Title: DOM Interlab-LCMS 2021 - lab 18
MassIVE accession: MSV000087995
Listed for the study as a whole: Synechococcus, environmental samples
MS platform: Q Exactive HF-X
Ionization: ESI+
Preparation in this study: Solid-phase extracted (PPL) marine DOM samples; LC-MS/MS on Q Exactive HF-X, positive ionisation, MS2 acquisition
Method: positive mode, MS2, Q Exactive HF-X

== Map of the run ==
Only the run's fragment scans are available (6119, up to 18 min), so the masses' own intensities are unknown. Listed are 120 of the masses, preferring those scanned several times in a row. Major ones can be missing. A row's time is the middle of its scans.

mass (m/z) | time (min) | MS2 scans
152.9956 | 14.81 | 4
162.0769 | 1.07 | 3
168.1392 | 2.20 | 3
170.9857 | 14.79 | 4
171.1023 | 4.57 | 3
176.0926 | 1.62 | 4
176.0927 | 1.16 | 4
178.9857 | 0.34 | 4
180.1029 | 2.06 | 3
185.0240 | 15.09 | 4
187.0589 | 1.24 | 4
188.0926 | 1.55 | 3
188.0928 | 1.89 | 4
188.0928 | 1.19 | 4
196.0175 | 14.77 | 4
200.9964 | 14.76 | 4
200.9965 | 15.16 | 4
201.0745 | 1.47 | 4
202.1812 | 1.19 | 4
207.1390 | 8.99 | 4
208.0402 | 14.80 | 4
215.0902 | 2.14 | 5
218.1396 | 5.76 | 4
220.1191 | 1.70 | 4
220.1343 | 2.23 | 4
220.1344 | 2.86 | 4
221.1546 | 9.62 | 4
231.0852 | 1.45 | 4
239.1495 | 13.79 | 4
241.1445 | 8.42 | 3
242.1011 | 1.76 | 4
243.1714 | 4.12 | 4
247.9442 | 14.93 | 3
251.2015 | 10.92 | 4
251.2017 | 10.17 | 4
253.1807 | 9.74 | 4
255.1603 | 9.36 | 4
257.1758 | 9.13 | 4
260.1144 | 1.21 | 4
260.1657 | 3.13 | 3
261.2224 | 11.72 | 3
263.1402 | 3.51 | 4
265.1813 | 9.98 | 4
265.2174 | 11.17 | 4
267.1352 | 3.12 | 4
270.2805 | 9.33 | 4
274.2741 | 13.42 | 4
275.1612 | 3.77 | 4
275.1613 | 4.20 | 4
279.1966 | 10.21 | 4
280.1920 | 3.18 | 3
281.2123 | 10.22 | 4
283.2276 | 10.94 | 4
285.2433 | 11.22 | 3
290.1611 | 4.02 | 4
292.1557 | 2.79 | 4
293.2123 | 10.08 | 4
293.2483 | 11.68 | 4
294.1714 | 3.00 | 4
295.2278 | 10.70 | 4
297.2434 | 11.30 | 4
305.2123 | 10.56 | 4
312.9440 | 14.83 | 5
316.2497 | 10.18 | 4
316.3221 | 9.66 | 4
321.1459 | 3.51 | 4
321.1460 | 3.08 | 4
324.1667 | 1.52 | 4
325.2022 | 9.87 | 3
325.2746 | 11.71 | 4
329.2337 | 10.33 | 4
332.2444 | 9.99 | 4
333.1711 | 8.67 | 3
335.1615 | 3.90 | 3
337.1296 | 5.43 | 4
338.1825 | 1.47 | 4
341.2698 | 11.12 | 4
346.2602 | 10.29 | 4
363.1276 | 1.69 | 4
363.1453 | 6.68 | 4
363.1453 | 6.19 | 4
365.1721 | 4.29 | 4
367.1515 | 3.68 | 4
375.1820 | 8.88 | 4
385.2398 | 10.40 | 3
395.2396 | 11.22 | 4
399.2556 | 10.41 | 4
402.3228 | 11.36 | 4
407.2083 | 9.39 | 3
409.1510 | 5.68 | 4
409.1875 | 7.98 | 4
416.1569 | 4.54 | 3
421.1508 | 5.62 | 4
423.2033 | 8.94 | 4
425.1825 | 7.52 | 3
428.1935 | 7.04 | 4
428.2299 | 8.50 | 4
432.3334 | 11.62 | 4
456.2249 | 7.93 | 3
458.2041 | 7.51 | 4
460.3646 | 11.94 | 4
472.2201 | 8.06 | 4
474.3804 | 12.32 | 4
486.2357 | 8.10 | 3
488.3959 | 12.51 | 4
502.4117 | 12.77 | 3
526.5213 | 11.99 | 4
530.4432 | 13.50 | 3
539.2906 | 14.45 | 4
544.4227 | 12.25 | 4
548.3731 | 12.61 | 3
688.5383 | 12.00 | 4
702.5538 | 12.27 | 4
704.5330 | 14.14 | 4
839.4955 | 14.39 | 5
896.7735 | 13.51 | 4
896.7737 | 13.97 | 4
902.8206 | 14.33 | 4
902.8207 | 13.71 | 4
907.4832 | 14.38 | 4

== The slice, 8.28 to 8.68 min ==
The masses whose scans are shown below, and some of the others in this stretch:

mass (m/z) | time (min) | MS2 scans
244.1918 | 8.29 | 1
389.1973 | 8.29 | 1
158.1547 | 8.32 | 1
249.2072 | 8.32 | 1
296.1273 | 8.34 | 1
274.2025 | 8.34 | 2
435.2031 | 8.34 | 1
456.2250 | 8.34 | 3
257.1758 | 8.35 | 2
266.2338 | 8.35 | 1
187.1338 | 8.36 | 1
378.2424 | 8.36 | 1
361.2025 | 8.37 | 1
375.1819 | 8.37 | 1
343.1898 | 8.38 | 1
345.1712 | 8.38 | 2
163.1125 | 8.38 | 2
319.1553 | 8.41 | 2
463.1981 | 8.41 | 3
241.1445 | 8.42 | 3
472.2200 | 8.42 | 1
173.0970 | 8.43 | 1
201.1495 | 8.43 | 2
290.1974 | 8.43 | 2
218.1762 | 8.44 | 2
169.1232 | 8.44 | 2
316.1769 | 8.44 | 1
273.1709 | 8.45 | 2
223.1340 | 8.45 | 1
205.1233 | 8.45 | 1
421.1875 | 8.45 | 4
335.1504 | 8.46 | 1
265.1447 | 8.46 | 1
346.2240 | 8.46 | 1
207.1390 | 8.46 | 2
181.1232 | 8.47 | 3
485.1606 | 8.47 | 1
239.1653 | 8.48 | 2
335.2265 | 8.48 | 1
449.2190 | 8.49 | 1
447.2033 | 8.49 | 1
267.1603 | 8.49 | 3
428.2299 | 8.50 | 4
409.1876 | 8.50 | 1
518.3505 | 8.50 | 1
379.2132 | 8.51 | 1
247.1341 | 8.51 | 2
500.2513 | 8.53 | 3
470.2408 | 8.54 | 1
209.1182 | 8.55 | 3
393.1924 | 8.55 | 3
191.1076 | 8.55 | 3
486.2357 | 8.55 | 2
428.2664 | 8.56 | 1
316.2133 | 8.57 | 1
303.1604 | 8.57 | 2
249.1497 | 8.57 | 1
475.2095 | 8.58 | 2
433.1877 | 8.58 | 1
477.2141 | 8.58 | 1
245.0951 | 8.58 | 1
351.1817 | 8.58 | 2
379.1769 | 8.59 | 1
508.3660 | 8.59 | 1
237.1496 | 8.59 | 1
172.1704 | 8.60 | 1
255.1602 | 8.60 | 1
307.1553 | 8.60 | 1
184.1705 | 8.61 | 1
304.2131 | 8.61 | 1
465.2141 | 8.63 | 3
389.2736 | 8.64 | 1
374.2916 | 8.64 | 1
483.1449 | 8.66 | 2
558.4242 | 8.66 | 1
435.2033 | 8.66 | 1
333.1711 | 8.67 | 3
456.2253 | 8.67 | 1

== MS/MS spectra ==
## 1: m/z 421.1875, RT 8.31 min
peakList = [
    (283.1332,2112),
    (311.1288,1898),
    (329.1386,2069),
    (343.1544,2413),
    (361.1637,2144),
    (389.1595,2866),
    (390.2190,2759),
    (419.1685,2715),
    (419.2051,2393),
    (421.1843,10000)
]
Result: Ion C22H29O8+, likely [M+H]+ of C22H28O8; structure open.
Peak assignments: 283.1332 C18H19O3+ | 311.1288 C19H19O4+ | 329.1386 C19H21O5+ (C3H8O3 lost) | 343.1544 C20H23O5+ (C2H6O3 lost) | 361.1637 C20H25O6+ (C2H4O2 lost) | 389.1595 C21H25O7+ (CH4O lost) | 421.1843 C22H29O8+ precursor
Structure candidates for C22H28O8 [M+H]+, most likely first: COC(=O)C(CC=O)C1(C)CCC2C(=O)OC(c3ccoc3)CC2(C)C1C(=O)OC 0.19 | none of these 0.81

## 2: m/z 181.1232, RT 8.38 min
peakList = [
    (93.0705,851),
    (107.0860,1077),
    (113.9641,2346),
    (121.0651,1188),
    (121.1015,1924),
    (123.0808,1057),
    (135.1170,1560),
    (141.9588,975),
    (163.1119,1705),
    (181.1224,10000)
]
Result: Ion C11H17O2+, likely [M+H]+ of C11H16O2; structure open.
Peak assignments: 93.0705 C7H9+ (C4H8O2 lost) | 107.0860 C8H11+ (C3H6O2 lost) | 121.0651 C8H9O+ (C3H8O lost) | 121.1015 C9H13+ (C2H4O2 lost) | 123.0808 C8H11O+ (C3H6O lost) | 135.1170 C10H15+ (CH2O2 lost) | 163.1119 C11H15O+ (H2O lost) | 181.1224 C11H17O2+ precursor

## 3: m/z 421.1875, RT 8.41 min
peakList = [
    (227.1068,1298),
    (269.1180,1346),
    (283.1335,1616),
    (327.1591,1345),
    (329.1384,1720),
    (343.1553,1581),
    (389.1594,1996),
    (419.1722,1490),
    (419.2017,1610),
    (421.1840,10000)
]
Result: Ion C22H29O8+, likely [M+H]+ of C22H28O8; structure open.
Peak assignments: 227.1068 C15H15O2+ | 269.1180 C17H17O3+ | 283.1335 C18H19O3+ | 327.1591 C20H23O4+ (C2H6O4 lost) | 329.1384 C19H21O5+ (C3H8O3 lost) | 343.1553 C20H23O5+ (C2H6O3 lost) | 389.1594 C21H25O7+ (CH4O lost) | 421.1840 C22H29O8+ precursor
Structure candidates for C22H28O8 [M+H]+, most likely first: COC(=O)C(CC=O)C1(C)CCC2C(=O)OC(c3ccoc3)CC2(C)C1C(=O)OC 0.26 | COC1=C(OC)C(=O)C2(C)C(C1)CC1OC(=O)CC3C(CO)=C(OC)C(=O)C2C13C 0.08 | none of these 0.66

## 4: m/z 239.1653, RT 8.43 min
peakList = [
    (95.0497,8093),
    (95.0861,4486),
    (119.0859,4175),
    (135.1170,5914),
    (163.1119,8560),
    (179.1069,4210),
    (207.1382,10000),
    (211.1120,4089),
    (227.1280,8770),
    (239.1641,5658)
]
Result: Ion C14H23O3+, likely [M+H]+ of C14H22O3; structure open.
Peak assignments: 95.0497 C6H7O+ | 95.0861 C7H11+ | 119.0859 C9H11+ | 135.1170 C10H15+ | 163.1119 C11H15O+ (C3H8O2 lost) | 179.1069 C11H15O2+ (C3H8O lost) | 207.1382 C13H19O2+ (CH4O lost) | 239.1641 C14H23O3+ precursor

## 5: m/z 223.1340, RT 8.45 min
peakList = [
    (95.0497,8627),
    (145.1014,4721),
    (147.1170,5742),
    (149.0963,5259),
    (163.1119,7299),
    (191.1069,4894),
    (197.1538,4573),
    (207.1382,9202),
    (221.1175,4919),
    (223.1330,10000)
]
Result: The ion is C13H19O3+.
Peak assignments: 95.0497 C6H7O+ | 145.1014 C11H13+ (C2H6O3 lost) | 147.1170 C11H15+ (C2H4O3 lost) | 149.0963 C10H13O+ (C3H6O2 lost) | 163.1119 C11H15O+ (C2H4O2 lost) | 191.1069 C12H15O2+ (CH4O lost) | 223.1330 C13H19O3+ precursor

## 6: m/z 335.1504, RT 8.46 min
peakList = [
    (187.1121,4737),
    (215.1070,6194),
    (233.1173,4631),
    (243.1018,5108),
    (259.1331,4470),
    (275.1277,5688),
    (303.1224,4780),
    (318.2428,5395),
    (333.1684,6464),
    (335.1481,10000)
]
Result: The ion is C18H23O6+.
Peak assignments: 187.1121 C13H15O+ | 215.1070 C14H15O2+ | 233.1173 C14H17O3+ | 243.1018 C15H15O3+ (C3H8O3 lost) | 259.1331 C16H19O3+ (C2H4O3 lost) | 275.1277 C16H19O4+ (C2H4O2 lost) | 303.1224 C17H19O5+ (CH4O lost) | 335.1481 C18H23O6+ precursor

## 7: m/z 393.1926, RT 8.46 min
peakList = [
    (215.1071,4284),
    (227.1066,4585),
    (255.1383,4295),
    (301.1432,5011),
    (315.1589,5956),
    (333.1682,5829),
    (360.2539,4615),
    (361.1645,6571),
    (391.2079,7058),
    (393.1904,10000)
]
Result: Tentative composition C21H29O7+.
Peak assignments: 215.1071 C14H15O2+ | 227.1066 C15H15O2+ | 255.1383 C17H19O2+ | 301.1432 C18H21O4+ (C3H8O3 lost) | 315.1589 C19H23O4+ (C2H6O3 lost) | 361.1645 C20H25O6+ (CH4O lost) | 393.1904 C21H29O7+ precursor

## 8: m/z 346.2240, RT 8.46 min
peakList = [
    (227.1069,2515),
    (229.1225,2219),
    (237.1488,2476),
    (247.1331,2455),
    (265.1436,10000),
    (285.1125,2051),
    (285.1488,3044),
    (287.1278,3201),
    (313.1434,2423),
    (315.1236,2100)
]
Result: Ion C17H32NO6+, likely [M+NH4]+ of C17H28O6; structure open.

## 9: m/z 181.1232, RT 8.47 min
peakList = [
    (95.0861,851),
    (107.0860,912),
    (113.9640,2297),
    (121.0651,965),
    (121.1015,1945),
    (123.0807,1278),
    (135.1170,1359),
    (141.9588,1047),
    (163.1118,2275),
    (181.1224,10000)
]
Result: Ion C11H17O2+, likely [M+H]+ of C11H16O2; structure open.
Peak assignments: 95.0861 C7H11+ (C4H6O2 lost) | 107.0860 C8H11+ (C3H6O2 lost) | 121.0651 C8H9O+ (C3H8O lost) | 121.1015 C9H13+ (C2H4O2 lost) | 123.0807 C8H11O+ (C3H6O lost) | 135.1170 C10H15+ (CH2O2 lost) | 163.1118 C11H15O+ (H2O lost) | 181.1224 C11H17O2+ precursor

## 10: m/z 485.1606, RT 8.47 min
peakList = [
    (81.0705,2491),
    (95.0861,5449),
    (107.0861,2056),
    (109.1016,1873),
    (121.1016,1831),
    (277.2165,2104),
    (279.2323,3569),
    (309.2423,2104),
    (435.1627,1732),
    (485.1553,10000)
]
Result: Fragments with one fitting formula: 121.1016 C9H13+, 109.1016 C8H13+, 107.0861 C8H11+, 95.0861 C7H11+, 81.0705 C6H9+.

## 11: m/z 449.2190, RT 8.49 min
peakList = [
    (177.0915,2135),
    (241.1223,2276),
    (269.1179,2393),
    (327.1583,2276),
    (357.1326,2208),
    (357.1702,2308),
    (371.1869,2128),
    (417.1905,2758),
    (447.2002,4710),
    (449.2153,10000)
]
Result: Ion C24H33O8+, likely [M+H]+ of C24H32O8; structure open.
Peak assignments: 177.0915 C11H13O2+ | 241.1223 C16H17O2+ | 269.1179 C17H17O3+ | 327.1583 C20H23O4+ | 357.1702 C21H25O5+ (C3H8O3 lost) | 371.1869 C22H27O5+ (C2H6O3 lost) | 417.1905 C23H29O7+ (CH4O lost) | 449.2153 C24H33O8+ precursor
Structure candidates for C24H32O8 [M+H]+, most likely first: Salvinorin B ethoxymethyl ether, CCOCOC1CC(C(=O)OC)C2(C)CCC3C(=O)OC(c4ccoc4)CC3(C)C2C1=O 0.19 | none of these 0.81

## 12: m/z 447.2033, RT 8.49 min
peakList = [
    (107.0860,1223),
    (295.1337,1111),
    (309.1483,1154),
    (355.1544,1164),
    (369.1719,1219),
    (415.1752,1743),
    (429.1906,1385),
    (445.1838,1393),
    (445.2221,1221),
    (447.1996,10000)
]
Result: Ion C24H31O8+, likely [M+H]+ of C24H30O8; structure open.
Peak assignments: 107.0860 C8H11+ | 295.1337 C19H19O3+ | 309.1483 C20H21O3+ | 355.1544 C21H23O5+ (C3H8O3 lost) | 369.1719 C22H25O5+ (C2H6O3 lost) | 415.1752 C23H27O7+ (CH4O lost) | 429.1906 C24H29O7+ (H2O lost) | 447.1996 C24H31O8+ precursor

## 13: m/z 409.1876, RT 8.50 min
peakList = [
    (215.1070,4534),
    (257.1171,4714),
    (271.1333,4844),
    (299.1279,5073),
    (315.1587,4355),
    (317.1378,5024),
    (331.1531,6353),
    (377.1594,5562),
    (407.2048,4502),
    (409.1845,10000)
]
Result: Tentative composition C21H29O8+.
Peak assignments: 215.1070 C14H15O2+ | 257.1171 C16H17O3+ | 271.1333 C17H19O3+ | 299.1279 C18H19O4+ | 315.1587 C19H23O4+ (C2H6O4 lost) | 317.1378 C18H21O5+ (C3H8O3 lost) | 331.1531 C19H23O5+ (C2H6O3 lost) | 377.1594 C20H25O7+ (CH4O lost) | 409.1845 C21H29O8+ precursor

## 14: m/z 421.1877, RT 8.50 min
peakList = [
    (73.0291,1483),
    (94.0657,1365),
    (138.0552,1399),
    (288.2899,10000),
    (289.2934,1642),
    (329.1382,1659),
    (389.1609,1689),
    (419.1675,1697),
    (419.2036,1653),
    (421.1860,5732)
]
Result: Tentative composition C22H29O8+.
Peak assignments: 73.0291 C3H5O2+ | 329.1382 C19H21O5+ (C3H8O3 lost) | 389.1609 C21H25O7+ (CH4O lost) | 421.1860 C22H29O8+ precursor
Structure candidates for C22H28O8 [M+H]+, most likely first: COC(=O)C(CC=O)C1(C)CCC2C(=O)OC(c3ccoc3)CC2(C)C1C(=O)OC 0.12 | none of these 0.88

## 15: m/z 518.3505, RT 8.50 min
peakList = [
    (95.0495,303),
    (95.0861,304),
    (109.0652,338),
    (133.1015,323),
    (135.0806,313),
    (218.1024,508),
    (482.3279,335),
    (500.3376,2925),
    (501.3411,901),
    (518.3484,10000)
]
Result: Tentative composition C30H48NO6+.
Peak assignments: 95.0495 C6H7O+ | 95.0861 C7H11+ | 109.0652 C7H9O+ | 133.1015 C10H13+ | 135.0806 C9H11O+ | 218.1024 C9H16NO5+ | 482.3279 C30H44NO4+ (2 H2O lost) | 500.3376 C30H46NO5+ (H2O lost) | 518.3484 C30H48NO6+ precursor

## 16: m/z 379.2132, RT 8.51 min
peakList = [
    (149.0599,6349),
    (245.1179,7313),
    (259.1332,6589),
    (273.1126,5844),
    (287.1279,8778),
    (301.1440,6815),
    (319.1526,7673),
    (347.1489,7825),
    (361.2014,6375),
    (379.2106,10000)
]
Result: Tentative composition C21H31O6+.
Peak assignments: 149.0599 C9H9O2+ | 245.1179 C15H17O3+ | 259.1332 C16H19O3+ | 301.1440 C18H21O4+ | 361.2014 C21H29O5+ (H2O lost) | 379.2106 C21H31O6+ precursor

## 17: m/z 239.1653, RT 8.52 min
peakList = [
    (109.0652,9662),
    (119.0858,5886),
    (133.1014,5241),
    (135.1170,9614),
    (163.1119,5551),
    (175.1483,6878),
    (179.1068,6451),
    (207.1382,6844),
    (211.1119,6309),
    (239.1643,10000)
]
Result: Ion C14H23O3+, likely [M+H]+ of C14H22O3; structure open. A better scan would help confirm this.
Peak assignments: 109.0652 C7H9O+ | 119.0858 C9H11+ | 133.1014 C10H13+ | 135.1170 C10H15+ | 163.1119 C11H15O+ (C3H8O2 lost) | 175.1483 C13H19+ (CH2O2 + H2O lost) | 179.1068 C11H15O2+ (C3H8O lost) | 207.1382 C13H19O2+ (CH4O lost) | 239.1643 C14H23O3+ precursor

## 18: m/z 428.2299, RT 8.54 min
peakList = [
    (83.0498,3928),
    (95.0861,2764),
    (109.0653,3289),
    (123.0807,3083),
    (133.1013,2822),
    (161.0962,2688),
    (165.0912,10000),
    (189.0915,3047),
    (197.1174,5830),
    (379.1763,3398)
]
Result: Formula candidates: C21H34NO8+ 0.73. If right, neutral C21H30O8, [M+NH4]+. If C21H34NO8+: fragments: 379.1763 C20H27O7+, 197.1174 C11H17O3+, 189.0915 C12H13O2+, 165.0912 C10H13O2+, 161.0962 C11H13O+, 133.1013 C10H13+, 123.0807 C8H11O+, 109.0653 C7H9O+, 95.0861 C7H11+, 83.0498 C5H7O+.

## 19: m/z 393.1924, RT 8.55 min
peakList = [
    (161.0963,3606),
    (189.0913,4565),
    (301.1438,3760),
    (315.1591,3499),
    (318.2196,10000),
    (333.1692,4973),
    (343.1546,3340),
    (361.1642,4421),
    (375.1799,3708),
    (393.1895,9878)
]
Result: Tentative composition C21H29O7+.
Peak assignments: 161.0963 C11H13O+ | 189.0913 C12H13O2+ | 301.1438 C18H21O4+ (C3H8O3 lost) | 315.1591 C19H23O4+ (C2H6O3 lost) | 333.1692 C19H25O5+ (C2H4O2 lost) | 343.1546 C20H23O5+ | 361.1642 C20H25O6+ (CH4O lost) | 375.1799 C21H27O6+ (H2O lost) | 393.1895 C21H29O7+ precursor

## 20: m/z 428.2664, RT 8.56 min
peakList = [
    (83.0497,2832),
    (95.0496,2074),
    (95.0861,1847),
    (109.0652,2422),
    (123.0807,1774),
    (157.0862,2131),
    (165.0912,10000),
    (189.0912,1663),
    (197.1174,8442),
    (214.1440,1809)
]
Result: Ion C22H38NO7+, likely [M+H]+ of C22H37NO7; structure open.
Peak assignments: 83.0497 C5H7O+ | 95.0496 C6H7O+ | 95.0861 C7H11+ | 109.0652 C7H9O+ | 123.0807 C8H11O+ | 157.0862 C8H13O3+ | 165.0912 C10H13O2+ | 189.0912 C12H13O2+ | 197.1174 C11H17O3+ | 214.1440 C11H20NO3+

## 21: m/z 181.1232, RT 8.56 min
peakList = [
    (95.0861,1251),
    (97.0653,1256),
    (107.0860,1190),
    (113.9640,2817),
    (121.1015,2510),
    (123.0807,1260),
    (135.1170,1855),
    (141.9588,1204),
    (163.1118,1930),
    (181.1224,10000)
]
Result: Ion C11H17O2+, likely [M+H]+ of C11H16O2; structure open.
Peak assignments: 95.0861 C7H11+ (C4H6O2 lost) | 97.0653 C6H9O+ (C5H8O lost) | 107.0860 C8H11+ (C3H6O2 lost) | 121.1015 C9H13+ (C2H4O2 lost) | 123.0807 C8H11O+ (C3H6O lost) | 135.1170 C10H15+ (CH2O2 lost) | 163.1118 C11H15O+ (H2O lost) | 181.1224 C11H17O2+ precursor

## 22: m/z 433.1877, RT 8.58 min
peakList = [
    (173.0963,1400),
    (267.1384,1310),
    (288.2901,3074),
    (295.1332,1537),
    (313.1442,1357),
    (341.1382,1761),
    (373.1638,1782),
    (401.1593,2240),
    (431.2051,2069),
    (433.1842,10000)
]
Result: Ion C23H29O8+, likely [M+H]+ of C23H28O8; structure open. Likely class: Prenol lipids.
Peak assignments: 173.0963 C12H13O+ | 267.1384 C18H19O2+ | 295.1332 C19H19O3+ | 313.1442 C19H21O4+ | 341.1382 C20H21O5+ (C3H8O3 lost) | 373.1638 C21H25O6+ (C2H4O2 lost) | 401.1593 C22H25O7+ (CH4O lost) | 433.1842 C23H29O8+ precursor
Structure candidates for C23H28O8 [M+H]+, most likely first: Salvinorin A, COC(=O)C1CC(OC(C)=O)C(=O)C2C1(C)CCC1C(=O)OC(c3ccoc3)CC12C 0.32 | COC(=O)C12OC1CCC1C3(CC(c4ccoc4)OC3=O)C(C)CC(OC(C)=O)C12C 0.04 | none of these 0.64

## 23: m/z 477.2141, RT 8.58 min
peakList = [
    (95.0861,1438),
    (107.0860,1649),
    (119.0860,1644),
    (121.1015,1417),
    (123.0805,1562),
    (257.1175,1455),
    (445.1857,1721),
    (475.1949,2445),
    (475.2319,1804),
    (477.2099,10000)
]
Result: Tentative composition C25H33O9+.
Peak assignments: 95.0861 C7H11+ | 107.0860 C8H11+ | 119.0860 C9H11+ | 121.1015 C9H13+ | 123.0805 C8H11O+ | 257.1175 C16H17O3+ | 445.1857 C24H29O8+ (CH4O lost) | 477.2099 C25H33O9+ precursor

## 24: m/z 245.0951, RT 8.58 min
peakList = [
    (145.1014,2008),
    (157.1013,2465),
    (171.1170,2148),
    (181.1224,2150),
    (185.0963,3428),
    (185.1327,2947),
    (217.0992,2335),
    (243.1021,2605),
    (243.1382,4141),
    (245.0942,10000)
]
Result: Mass differences fit CO to 217.0992. Fragments with one fitting formula: 171.1170 C13H15+, 157.1013 C12H13+.

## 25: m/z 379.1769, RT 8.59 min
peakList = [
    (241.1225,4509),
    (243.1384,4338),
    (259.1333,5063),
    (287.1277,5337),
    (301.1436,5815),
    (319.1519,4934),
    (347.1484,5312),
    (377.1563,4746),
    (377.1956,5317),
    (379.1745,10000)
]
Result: Ion C20H27O7+, likely [M+H]+ of C20H26O7; structure open.
Peak assignments: 241.1225 C16H17O2+ | 243.1384 C16H19O2+ | 259.1333 C16H19O3+ | 287.1277 C17H19O4+ (C3H8O3 lost) | 301.1436 C18H21O4+ (C2H6O3 lost) | 347.1484 C19H23O6+ (CH4O lost) | 379.1745 C20H27O7+ precursor

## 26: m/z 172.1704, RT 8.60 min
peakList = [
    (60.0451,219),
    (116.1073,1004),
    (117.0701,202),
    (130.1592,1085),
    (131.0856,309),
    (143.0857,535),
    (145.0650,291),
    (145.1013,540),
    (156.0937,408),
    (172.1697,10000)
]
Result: Ion C10H22NO+, likely [M+H]+ of C10H21NO; structure open.

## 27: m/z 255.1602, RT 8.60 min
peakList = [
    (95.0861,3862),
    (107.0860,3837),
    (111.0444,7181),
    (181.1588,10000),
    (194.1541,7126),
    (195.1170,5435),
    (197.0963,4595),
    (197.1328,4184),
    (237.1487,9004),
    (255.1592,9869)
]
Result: Ion C14H23O4+, likely [M+H]+ of C14H22O4; structure open.
Peak assignments: 95.0861 C7H11+ | 107.0860 C8H11+ | 111.0444 C6H7O2+ | 181.1588 C12H21O+ (C2H2O3 lost) | 237.1487 C14H21O3+ (H2O lost) | 255.1592 C14H23O4+ precursor

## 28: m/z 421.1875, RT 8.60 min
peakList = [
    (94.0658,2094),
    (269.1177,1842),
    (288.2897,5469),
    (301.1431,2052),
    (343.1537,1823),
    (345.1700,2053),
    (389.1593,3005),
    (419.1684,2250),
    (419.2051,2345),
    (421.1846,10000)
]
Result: Tentative composition C22H29O8+.
Peak assignments: 269.1177 C17H17O3+ | 301.1431 C18H21O4+ | 343.1537 C20H23O5+ (C2H6O3 lost) | 345.1700 C20H25O5+ (C2H4O3 lost) | 389.1593 C21H25O7+ (CH4O lost) | 421.1846 C22H29O8+ precursor
Structure candidates for C22H28O8 [M+H]+, most likely first: COC(=O)C(CC=O)C1(C)CCC2C(=O)OC(c3ccoc3)CC2(C)C1C(=O)OC 0.19 | none of these 0.81

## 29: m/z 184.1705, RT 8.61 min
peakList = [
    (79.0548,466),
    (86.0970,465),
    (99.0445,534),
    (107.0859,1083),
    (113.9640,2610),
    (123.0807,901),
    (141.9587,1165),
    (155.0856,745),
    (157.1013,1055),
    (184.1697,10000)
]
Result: Ion C11H22NO+, likely [M+NH4]+ of C11H18O; structure open.

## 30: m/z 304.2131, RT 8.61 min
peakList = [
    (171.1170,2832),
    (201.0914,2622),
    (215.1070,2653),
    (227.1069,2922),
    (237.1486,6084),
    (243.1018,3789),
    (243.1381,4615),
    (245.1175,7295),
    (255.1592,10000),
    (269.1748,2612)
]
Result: Ion C15H30NO5+, likely [M+NH4]+ of C15H26O5; structure open.

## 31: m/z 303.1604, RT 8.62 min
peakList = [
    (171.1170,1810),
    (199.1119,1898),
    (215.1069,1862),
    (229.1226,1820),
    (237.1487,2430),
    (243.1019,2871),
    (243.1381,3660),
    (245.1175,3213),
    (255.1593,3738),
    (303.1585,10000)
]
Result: The ion is C18H23O4+.
Peak assignments: 171.1170 C13H15+ | 199.1119 C14H15O+ | 215.1069 C14H15O2+ (C4H8O2 lost) | 229.1226 C15H17O2+ (C3H6O2 lost) | 237.1487 C14H21O3+ (C4H2O lost) | 243.1019 C15H15O3+ (C3H8O lost) | 243.1381 C16H19O2+ (C2H4O2 lost) | 245.1175 C15H17O3+ (C3H6O lost) | 303.1585 C18H23O4+ precursor

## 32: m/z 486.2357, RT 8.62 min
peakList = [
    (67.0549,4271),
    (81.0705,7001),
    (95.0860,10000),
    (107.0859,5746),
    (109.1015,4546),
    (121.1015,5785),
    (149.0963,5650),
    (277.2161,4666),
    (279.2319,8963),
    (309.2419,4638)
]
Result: Formula candidates: C23H36NO10+ 0.77; C24H40NO5S2+ 0.16. If right, neutral C23H32O10, [M+NH4]+. If C23H36NO10+: fragments: 309.2419 C19H33O3+, 279.2319 C18H31O2+, 277.2161 C18H29O2+, 149.0963 C10H13O+, 121.1015 C9H13+, 109.1015 C8H13+, 107.0859 C8H11+, 95.0860 C7H11+, 81.0705 C6H9+, 67.0549 C5H7+.

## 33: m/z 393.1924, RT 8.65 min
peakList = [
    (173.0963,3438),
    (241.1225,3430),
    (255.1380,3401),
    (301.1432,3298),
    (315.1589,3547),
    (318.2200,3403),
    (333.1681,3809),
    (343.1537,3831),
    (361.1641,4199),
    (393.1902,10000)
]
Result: Tentative composition C21H29O7+.
Peak assignments: 173.0963 C12H13O+ | 241.1225 C16H17O2+ | 255.1380 C17H19O2+ | 301.1432 C18H21O4+ (C3H8O3 lost) | 315.1589 C19H23O4+ (C2H6O3 lost) | 343.1537 C20H23O5+ | 361.1641 C20H25O6+ (CH4O lost) | 393.1902 C21H29O7+ precursor

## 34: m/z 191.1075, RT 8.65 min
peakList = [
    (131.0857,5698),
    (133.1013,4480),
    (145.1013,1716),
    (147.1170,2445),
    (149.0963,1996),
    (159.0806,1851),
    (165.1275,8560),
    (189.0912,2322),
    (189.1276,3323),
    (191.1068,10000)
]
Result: The ion is C12H15O2+.
Peak assignments: 131.0857 C10H11+ (C2H4O2 lost) | 133.1013 C10H13+ (C2H2O2 lost) | 145.1013 C11H13+ (CH2O2 lost) | 147.1170 C11H15+ (CO2 lost) | 149.0963 C10H13O+ (C2H2O lost) | 159.0806 C11H11O+ (CH4O lost) | 191.1068 C12H15O2+ precursor

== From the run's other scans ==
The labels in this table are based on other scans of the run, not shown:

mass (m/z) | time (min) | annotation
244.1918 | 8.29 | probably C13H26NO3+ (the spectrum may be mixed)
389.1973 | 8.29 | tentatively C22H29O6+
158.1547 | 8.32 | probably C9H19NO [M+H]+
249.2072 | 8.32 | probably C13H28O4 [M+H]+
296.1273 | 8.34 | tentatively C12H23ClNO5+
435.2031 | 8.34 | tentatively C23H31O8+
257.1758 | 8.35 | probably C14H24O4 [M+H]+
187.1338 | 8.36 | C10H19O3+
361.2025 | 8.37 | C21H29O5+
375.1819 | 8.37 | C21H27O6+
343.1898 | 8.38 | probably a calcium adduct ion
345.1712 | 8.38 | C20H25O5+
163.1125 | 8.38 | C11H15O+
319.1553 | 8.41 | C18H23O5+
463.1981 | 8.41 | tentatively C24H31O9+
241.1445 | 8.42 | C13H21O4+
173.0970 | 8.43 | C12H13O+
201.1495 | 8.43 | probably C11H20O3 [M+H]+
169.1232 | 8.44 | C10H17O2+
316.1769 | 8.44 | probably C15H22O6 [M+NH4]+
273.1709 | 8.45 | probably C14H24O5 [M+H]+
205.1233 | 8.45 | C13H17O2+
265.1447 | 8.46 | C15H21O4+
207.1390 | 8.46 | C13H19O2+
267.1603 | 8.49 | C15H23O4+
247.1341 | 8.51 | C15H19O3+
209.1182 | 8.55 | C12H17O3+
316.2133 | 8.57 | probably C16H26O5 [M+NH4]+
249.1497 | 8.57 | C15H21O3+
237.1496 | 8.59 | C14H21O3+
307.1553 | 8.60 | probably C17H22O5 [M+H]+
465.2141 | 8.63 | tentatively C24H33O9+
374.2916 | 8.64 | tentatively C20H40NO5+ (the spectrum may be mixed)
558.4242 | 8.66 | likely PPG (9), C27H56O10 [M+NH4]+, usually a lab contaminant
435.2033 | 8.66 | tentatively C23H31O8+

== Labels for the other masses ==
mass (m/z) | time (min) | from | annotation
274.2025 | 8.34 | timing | probably [M+NH4]+ of the molecule that gives 257.1758 (C14H24O4)
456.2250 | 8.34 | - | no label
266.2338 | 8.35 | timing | probably [M+NH4]+ of the molecule that gives 249.2072 (C13H28O4)
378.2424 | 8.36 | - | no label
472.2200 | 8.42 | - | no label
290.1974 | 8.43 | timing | probably [M+NH4]+ of the molecule that gives 273.1709 (C14H24O5)
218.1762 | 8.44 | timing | probably [M+NH4]+ of the molecule that gives 201.1495 (C11H20O3)
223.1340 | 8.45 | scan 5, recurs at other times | C13H19O3+ (perhaps background, or a peak's tail)
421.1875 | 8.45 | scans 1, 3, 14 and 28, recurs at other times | probably C22H28O8 [M+H]+ (perhaps background, or a peak's tail)
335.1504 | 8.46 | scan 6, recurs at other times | C18H23O6+ (perhaps background, or a peak's tail)
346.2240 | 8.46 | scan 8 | probably C17H28O6 [M+NH4]+
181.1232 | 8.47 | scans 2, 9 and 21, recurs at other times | probably C11H16O2 [M+H]+ (perhaps background, or a peak's tail)
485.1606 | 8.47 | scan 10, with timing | probably [M+K]+ of the molecule that gives 447.2033 (C24H30O8)
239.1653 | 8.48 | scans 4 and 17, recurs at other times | probably C14H22O3 [M+H]+ (perhaps background, or a peak's tail)
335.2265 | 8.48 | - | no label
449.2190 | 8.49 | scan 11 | probably C24H32O8 [M+H]+
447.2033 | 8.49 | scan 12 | probably C24H30O8 [M+H]+
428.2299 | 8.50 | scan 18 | no label
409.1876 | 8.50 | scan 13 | tentatively C21H29O8+
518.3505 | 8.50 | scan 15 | tentatively C30H48NO6+
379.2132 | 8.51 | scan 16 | tentatively C21H31O6+
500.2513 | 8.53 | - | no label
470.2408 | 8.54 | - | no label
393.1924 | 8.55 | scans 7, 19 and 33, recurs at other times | tentatively C21H29O7+ (perhaps background, or a peak's tail)
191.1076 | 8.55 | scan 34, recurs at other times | C12H15O2+ (perhaps background, or a peak's tail)
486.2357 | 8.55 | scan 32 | no label
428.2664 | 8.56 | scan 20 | probably C22H37NO7 [M+H]+
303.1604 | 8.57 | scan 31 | C18H23O4+
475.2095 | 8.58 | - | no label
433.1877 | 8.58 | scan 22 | probably C23H28O8 [M+H]+
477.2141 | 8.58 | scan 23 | tentatively C25H33O9+
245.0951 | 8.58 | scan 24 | no label
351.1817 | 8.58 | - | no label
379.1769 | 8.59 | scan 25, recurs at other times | probably C20H26O7 [M+H]+ (perhaps background, or a peak's tail)
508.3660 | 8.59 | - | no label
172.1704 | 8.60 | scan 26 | probably C10H21NO [M+H]+
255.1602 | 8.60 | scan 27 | probably C14H22O4 [M+H]+
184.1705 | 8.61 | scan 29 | probably C11H18O [M+NH4]+
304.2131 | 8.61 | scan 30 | probably C15H26O5 [M+NH4]+
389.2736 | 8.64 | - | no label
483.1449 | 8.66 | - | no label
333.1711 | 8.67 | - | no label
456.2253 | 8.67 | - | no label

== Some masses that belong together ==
- At 8.32 min, 2 masses probably come from one molecule, C13H28O4: 249.2072 [M+H]+ and 266.2338 [M+NH4]+.
- At 8.35 min, 2 masses probably come from one molecule, C14H24O4: 257.1758 [M+H]+ and 274.2025 [M+NH4]+.
- At 8.43 min, 2 masses probably come from one molecule, C11H20O3: 201.1495 [M+H]+ and 218.1762 [M+NH4]+.
- At 8.45 min, 2 masses probably come from one molecule, C14H24O5: 273.1709 [M+H]+ and 290.1974 [M+NH4]+.
- At 8.49 min, 2 masses probably come from one molecule, C24H30O8: 447.2033 [M+H]+ and 485.1606 [M+K]+.